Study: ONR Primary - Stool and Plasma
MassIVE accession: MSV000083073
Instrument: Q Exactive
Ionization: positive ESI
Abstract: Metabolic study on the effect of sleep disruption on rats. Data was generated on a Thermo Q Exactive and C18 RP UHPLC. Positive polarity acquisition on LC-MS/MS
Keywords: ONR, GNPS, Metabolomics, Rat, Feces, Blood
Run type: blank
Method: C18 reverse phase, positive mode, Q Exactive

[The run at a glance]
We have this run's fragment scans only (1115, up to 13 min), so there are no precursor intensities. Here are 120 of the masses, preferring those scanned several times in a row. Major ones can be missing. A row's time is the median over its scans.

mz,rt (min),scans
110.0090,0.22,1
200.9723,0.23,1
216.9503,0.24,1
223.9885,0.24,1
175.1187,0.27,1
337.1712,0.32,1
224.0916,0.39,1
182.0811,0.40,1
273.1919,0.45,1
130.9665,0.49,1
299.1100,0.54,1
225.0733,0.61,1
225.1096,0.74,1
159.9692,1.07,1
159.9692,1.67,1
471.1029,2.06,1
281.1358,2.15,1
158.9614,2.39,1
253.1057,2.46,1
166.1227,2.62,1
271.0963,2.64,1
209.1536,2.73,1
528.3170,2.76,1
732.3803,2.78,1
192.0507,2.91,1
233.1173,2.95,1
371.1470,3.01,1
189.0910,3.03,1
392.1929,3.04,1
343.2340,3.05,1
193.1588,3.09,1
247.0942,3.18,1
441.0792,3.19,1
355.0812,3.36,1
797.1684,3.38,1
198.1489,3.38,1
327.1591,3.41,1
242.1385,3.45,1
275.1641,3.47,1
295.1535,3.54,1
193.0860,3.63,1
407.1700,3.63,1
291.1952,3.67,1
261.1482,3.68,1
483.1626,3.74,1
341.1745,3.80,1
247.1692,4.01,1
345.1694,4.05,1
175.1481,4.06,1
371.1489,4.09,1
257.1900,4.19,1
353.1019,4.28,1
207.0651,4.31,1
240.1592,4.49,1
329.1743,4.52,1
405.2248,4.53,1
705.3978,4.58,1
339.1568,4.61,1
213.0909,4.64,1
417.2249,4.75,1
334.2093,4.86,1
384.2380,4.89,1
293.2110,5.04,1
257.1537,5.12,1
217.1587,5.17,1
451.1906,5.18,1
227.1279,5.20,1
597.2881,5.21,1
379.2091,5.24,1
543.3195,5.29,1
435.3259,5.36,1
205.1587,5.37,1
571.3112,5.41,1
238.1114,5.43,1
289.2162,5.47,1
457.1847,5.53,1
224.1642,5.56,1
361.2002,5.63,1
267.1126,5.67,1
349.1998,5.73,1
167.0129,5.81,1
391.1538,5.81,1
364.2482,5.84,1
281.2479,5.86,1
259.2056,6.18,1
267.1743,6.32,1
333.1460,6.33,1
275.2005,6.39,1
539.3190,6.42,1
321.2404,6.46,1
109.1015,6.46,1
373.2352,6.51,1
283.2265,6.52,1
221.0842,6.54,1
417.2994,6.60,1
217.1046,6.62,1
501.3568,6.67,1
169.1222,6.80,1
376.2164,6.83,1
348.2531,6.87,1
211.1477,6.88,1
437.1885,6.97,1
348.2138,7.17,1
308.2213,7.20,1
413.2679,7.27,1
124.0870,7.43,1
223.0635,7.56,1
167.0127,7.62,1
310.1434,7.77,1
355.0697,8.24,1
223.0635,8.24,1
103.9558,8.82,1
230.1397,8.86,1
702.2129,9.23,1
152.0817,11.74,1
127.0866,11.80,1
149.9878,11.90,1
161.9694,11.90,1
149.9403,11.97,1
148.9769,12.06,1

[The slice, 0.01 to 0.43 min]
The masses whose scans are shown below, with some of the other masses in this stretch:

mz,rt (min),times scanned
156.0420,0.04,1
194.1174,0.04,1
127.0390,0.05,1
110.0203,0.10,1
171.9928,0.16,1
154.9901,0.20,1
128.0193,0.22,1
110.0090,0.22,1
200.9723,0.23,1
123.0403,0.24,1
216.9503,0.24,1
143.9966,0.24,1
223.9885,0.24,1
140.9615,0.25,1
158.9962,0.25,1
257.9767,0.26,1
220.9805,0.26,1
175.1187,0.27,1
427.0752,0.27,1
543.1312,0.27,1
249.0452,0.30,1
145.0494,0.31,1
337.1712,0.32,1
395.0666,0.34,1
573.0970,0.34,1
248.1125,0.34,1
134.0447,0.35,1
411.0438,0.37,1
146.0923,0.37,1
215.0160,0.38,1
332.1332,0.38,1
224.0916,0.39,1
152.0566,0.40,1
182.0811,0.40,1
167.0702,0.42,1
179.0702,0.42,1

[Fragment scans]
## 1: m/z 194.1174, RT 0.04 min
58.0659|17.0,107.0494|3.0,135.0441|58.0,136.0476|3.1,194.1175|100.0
[M]+ of C11H16NO2; best candidate, uncertain: (4-carboxyphenyl)methyl-trimethylazanium, C[N+](C)(C)Cc1ccc(C(=O)O)cc1. Confidence 0.57.
Peak assignments:
58.0659 = C3H8N+ (C8H8O2 lost)
107.0494 = C7H7O+ (C4H9NO lost)
135.0441 = C8H7O2+ (C3H9N lost)
194.1175 = C11H16NO2+ precursor
Candidates for C11H16NO2 [M]+, with the chance of each:
(4-carboxyphenyl)methyl-trimethylazanium, C[N+](C)(C)Cc1ccc(C(=O)O)cc1 (0.57)
(3-carboxyphenyl)methyl-trimethylazanium, C[N+](C)(C)Cc1cccc(C(=O)O)c1 (0.06)
something else (0.37)

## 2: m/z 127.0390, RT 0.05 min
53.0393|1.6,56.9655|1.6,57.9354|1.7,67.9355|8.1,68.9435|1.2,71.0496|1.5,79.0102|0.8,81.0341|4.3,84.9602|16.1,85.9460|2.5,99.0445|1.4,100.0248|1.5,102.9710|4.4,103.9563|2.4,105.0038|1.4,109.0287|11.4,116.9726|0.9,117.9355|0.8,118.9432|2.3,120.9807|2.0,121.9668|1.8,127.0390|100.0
Composition C6H7O3+; not identified further. This ion alone may not settle the call.

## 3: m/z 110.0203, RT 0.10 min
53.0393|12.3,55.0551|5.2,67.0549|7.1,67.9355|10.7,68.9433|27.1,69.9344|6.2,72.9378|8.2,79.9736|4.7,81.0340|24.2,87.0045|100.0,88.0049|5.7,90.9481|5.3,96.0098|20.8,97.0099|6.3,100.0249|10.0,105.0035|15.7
Likely inorganic or metal-containing ion. A better scan would help confirm this. Confidence 0.90.

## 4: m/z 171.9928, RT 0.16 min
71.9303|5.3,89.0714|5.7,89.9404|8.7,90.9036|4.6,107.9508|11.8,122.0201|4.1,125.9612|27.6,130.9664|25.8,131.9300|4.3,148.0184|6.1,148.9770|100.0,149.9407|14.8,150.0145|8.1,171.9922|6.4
Likely inorganic or metal-containing ion. Confidence 0.80.

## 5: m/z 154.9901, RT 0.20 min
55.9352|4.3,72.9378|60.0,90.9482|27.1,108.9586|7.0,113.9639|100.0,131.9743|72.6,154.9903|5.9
Likely inorganic or metal-containing ion. Confidence 0.80.

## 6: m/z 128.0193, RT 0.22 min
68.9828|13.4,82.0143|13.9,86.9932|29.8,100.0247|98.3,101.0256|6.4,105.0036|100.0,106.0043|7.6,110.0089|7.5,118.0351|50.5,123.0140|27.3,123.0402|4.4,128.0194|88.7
Probably not a sample metabolite as such: magnesium adduct ion, MgC3H6NO3+. Confidence 0.73.

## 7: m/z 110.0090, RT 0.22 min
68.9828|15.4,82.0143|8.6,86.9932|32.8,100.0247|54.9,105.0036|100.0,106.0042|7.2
Probably not a sample metabolite as such: magnesium adduct ion, MgC3H4NO2+. Confidence 0.96.

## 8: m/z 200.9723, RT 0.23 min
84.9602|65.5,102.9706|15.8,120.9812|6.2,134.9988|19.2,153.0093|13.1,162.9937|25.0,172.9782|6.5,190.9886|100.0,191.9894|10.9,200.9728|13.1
Probably not a sample metabolite as such: calcium adduct ion, CaC8H3NO3+. Confidence 0.93.

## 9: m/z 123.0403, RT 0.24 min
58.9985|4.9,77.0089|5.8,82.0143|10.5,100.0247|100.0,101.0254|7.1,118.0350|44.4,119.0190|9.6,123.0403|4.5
Probably not a sample metabolite as such: magnesium adduct ion, MgC4H7N2O+. Confidence 0.89.

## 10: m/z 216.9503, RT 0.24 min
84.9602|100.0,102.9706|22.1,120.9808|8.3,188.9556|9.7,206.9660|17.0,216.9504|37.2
Likely inorganic or metal-containing ion. Confidence 0.80.

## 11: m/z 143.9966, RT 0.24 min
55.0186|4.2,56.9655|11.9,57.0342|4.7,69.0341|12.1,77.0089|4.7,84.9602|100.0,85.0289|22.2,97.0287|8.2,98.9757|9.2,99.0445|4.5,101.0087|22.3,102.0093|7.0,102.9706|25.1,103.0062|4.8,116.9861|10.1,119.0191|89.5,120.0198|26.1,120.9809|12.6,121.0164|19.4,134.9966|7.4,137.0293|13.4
Probably not a sample metabolite as such: calcium adduct ion, CaC4H5N2Na+. A better scan would help confirm this. Confidence 0.77.

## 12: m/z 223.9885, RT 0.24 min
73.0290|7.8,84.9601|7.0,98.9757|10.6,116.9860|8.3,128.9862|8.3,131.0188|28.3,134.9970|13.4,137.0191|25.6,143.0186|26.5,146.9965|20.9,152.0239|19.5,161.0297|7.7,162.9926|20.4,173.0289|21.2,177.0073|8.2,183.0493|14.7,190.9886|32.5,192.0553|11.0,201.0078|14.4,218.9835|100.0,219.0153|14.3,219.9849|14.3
By mass alone: 73.0290 C3H5O2+.

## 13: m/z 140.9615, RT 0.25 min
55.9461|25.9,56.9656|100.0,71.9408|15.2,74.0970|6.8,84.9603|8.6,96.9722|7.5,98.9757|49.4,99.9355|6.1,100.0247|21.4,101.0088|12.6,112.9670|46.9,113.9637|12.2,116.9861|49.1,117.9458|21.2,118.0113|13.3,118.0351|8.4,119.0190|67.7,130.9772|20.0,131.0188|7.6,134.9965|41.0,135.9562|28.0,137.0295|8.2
Likely inorganic or metal-containing ion. A better scan would help confirm this. Confidence 0.78.

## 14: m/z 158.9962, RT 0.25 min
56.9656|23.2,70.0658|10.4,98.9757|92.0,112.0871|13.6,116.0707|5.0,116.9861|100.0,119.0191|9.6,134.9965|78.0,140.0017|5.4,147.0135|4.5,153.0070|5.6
Probably not a sample metabolite as such: calcium adduct ion, CaC4H7O4+. Confidence 0.72.

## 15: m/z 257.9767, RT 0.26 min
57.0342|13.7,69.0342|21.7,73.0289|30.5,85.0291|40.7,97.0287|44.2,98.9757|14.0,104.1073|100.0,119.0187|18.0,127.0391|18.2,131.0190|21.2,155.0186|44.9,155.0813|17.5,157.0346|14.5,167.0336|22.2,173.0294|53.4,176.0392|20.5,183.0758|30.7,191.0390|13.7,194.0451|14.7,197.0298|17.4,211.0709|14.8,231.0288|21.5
Likely inorganic or metal-containing ion. A better scan would help confirm this. Confidence 0.77.

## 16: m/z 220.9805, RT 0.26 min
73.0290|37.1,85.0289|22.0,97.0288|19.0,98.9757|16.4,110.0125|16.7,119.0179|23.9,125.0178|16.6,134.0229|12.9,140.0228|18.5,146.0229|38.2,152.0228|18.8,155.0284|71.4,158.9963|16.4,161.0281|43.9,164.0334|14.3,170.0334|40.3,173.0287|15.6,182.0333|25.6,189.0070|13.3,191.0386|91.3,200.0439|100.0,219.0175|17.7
Unassigned.

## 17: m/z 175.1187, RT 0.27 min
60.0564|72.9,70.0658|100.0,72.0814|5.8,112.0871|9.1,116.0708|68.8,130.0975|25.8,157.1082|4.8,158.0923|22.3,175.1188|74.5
Neutral formula C6H14N4O2 ([M+H]+); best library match Arginine, SMILES N=C(N)NCCCC(N)C(=O)O. Isomers are not excluded. Compound class: Carboxylic acids and derivatives.
Peak assignments:
70.0658 = C4H8N+ (C2H7N3O2 lost)
72.0814 = C4H10N+ (C2H5N3O2 lost)
112.0871 = C5H10N3+ (CH5NO2 lost)
116.0708 = C5H10NO2+ (CH5N3 lost)
130.0975 = C5H12N3O+ (CH3NO lost)
157.1082 = C6H13N4O+ (H2O lost)
158.0923 = C6H12N3O2+ (NH3 lost)
175.1188 = C6H15N4O2+ precursor

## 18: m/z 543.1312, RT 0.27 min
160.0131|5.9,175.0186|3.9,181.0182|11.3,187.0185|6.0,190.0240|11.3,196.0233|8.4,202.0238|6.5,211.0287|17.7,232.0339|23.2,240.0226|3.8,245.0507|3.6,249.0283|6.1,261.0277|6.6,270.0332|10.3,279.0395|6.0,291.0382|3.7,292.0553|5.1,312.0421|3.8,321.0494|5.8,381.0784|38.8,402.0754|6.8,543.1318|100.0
Composition C21H28NaO15+; not identified further. A better scan would help confirm this.

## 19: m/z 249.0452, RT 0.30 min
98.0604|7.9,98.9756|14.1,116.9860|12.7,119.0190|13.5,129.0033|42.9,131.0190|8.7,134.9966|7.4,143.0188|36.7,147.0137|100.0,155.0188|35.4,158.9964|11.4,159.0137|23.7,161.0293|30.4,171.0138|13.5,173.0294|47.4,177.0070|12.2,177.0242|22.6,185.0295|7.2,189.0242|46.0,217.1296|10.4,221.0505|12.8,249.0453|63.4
Mass differences fit CO to 221.0505, C2H4O2 to 189.0242.

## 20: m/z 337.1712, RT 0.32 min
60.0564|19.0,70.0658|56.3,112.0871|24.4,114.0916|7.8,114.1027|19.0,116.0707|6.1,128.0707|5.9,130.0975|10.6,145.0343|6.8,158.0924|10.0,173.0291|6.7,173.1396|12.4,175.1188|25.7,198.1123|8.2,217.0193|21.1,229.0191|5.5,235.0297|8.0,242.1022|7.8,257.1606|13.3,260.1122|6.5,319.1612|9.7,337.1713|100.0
Ion C12H25N4O7+, likely [M+H]+ of C12H24N4O7; structure open. Confidence 0.98.
Peak assignments:
70.0658 = C4H8N+
112.0871 = C5H10N3+
114.1027 = C5H12N3+
116.0707 = C5H10NO2+
128.0707 = C6H10NO2+
130.0975 = C5H12N3O+
158.0924 = C6H12N3O2+ (C6H13NO5 lost)
173.1396 = C7H17N4O+ (C5H8O6 lost)
175.1188 = C6H15N4O2+ (C6H10O5 lost)
198.1123 = C10H16NO3+ (C2H9N3O4 lost)
242.1022 = C11H16NO5+
257.1606 = C11H21N4O3+ (CH4O4 lost)
260.1122 = C9H16N4O5+•
319.1612 = C12H23N4O6+ (H2O lost)
337.1713 = C12H25N4O7+ precursor
Candidates for C12H24N4O7 [M+H]+, with the chance of each:
N2-Fructopyranosylarginine, N=C(N)NCCCC(NCC1(O)OCC(O)C(O)C1O)C(=O)O (0.22)
NC(N)=NCCCC(NCC(=O)C(O)C(O)C(O)CO)C(=O)O (0.09)
NC(N)=NCCCC(NC1C(O)OC(CO)C(O)C1O)C(=O)O (0.05)
something else (0.64)

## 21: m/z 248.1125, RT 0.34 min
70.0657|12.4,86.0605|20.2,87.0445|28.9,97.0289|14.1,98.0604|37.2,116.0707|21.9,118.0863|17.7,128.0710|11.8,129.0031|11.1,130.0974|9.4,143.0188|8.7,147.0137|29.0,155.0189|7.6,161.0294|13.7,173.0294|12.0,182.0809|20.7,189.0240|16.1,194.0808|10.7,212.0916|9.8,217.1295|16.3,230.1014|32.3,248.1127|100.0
Composition C10H18NO6+; not identified further. Confidence 1.00. Likely class: Carboxylic acids and derivatives.
Peak assignments:
70.0657 = C4H8N+ (C6H10O6 lost)
86.0605 = C4H8NO+ (C6H10O5 lost)
87.0445 = C4H7O2+ (C6H11NO4 lost)
97.0289 = C5H5O2+ (C5H13NO4 lost)
98.0604 = C5H8NO+ (C5H10O5 lost)
116.0707 = C5H10NO2+ (C5H8O4 lost)
118.0863 = C5H12NO2+ (C5H6O4 lost)
128.0710 = C6H10NO2+ (C4H8O4 lost)
182.0809 = C9H12NO3+
194.0808 = C10H12NO3+ (3 H2O lost)
212.0916 = C10H14NO4+ (2 H2O lost)
248.1127 = C10H18NO6+ precursor

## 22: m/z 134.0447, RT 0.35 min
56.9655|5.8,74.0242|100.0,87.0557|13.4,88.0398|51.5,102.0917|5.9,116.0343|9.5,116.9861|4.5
[M+H]+ of C4H7NO4: Aspartic acid, NC(CC(=O)O)C(=O)O. Confidence 0.93. Likely class: Carboxylic acids and derivatives.
Peak assignments:
74.0242 = C2H4NO2+ (C2H4O2 lost)
88.0398 = C3H6NO2+ (CH2O2 lost)
116.0343 = C4H6NO3+ (H2O lost)
Candidates for C4H7NO4 [M+H]+, with the chance of each:
Aspartic acid, NC(CC(=O)O)C(=O)O (0.93)
something else (0.07)

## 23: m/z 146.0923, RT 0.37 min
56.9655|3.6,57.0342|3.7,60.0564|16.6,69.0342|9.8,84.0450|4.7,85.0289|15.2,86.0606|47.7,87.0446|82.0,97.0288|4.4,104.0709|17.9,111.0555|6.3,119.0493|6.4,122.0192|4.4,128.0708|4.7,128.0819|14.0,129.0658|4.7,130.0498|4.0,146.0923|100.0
Level 3: C5H11N3O2 | [M+H]+ | 4-guanidinobutanoic acid or isomer | N=C(N)NCCCC(=O)O. Class: Carboxylic acids and derivatives.
Peak assignments:
69.0342 = C4H5O+ (CH7N3O lost)
86.0606 = C4H8NO+ (CH4N2O lost)
87.0446 = C4H7O2+ (CH5N3 lost)
104.0709 = C4H10NO2+ (CH2N2 lost)
111.0555 = C5H7N2O+ (H2O + NH3 lost)
128.0819 = C5H10N3O+ (H2O lost)
129.0658 = C5H9N2O2+ (NH3 lost)
146.0923 = C5H12N3O2+ precursor

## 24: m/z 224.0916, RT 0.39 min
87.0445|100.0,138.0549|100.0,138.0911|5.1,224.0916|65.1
Ion C11H14NO4+, likely [M+H]+ of C11H13NO4; structure open. Confidence 0.85.
Peak assignments:
87.0445 = C4H7O2+ (C7H7NO2 lost)
138.0549 = C7H8NO2+ (C4H6O2 lost)
138.0911 = C8H12NO+ (C3H2O3 lost)
224.0916 = C11H14NO4+ precursor

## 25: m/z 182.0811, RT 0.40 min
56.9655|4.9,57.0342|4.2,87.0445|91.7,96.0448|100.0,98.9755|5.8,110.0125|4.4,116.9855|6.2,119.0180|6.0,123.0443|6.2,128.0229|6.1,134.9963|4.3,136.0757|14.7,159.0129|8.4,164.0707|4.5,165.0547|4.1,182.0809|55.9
Composition C9H12NO3+; not identified further. Confidence 1.00.
Peak assignments:
57.0342 = C3H5O+ (C6H7NO2 lost)
87.0445 = C4H7O2+ (C5H5NO lost)
96.0448 = C5H6NO+ (C4H6O2 lost)
123.0443 = C7H7O2+ (C2H5NO lost)
136.0757 = C8H10NO+ (CH2O2 lost)
164.0707 = C9H10NO2+ (H2O lost)
165.0547 = C9H9O3+ (NH3 lost)
182.0809 = C9H12NO3+ precursor
Candidates for C9H11NO3 [M+H]+, with the chance of each:
4-(4-oxo-1-pyridinyl)butanoic acid, O=C(O)CCCn1ccc(=O)cc1 (0.06)
4-(2-oxo-1-pyridinyl)butanoic acid, O=C(O)CCCn1ccccc1=O (0.04)
O=C([O-])CCC[n+]1cccc(O)c1 (in silico) (0.04)
something else (0.86)

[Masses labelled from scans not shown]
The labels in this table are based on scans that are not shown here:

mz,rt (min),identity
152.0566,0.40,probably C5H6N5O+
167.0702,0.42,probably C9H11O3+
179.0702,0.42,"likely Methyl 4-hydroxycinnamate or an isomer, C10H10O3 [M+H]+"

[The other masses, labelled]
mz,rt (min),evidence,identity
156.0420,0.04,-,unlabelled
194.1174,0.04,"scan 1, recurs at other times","tentatively (4-carboxyphenyl)methyl-trimethylazanium, C11H16NO2 [M]+, usually a lab contaminant (perhaps background, or a peak's tail)"
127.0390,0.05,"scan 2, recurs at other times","probably C6H7O3+ (perhaps background, or a peak's tail)"
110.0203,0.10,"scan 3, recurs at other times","probably an inorganic or metal-containing ion (perhaps background, or a peak's tail)"
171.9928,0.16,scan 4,probably an inorganic or metal-containing ion
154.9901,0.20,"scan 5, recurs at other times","probably an inorganic or metal-containing ion (perhaps background, or a peak's tail)"
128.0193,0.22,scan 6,probably a magnesium adduct ion
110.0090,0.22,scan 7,probably a magnesium adduct ion
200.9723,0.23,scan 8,probably a calcium adduct ion
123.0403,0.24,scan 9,probably a magnesium adduct ion
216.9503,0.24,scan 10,probably an inorganic or metal-containing ion
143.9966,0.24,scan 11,probably a calcium adduct ion
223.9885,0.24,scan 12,unlabelled
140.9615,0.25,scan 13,probably an inorganic or metal-containing ion
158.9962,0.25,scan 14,probably a calcium adduct ion
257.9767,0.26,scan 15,probably an inorganic or metal-containing ion
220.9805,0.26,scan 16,unlabelled
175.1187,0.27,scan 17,"putatively Arginine, C6H14N4O2 [M+H]+"
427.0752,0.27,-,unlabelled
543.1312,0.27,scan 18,probably C21H28NaO15+
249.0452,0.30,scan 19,unlabelled
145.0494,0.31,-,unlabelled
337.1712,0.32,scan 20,probably C12H24N4O7 [M+H]+
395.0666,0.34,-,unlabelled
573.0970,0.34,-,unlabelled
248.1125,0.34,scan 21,C10H18NO6+
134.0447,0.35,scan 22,"Aspartic acid, C4H7NO4 [M+H]+"
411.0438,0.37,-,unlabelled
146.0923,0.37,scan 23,"tentatively 4-guanidinobutanoic acid or an isomer, C5H11N3O2 [M+H]+"
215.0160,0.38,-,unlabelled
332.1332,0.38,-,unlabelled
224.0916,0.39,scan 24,probably C11H13NO4 [M+H]+
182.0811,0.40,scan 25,C9H12NO3+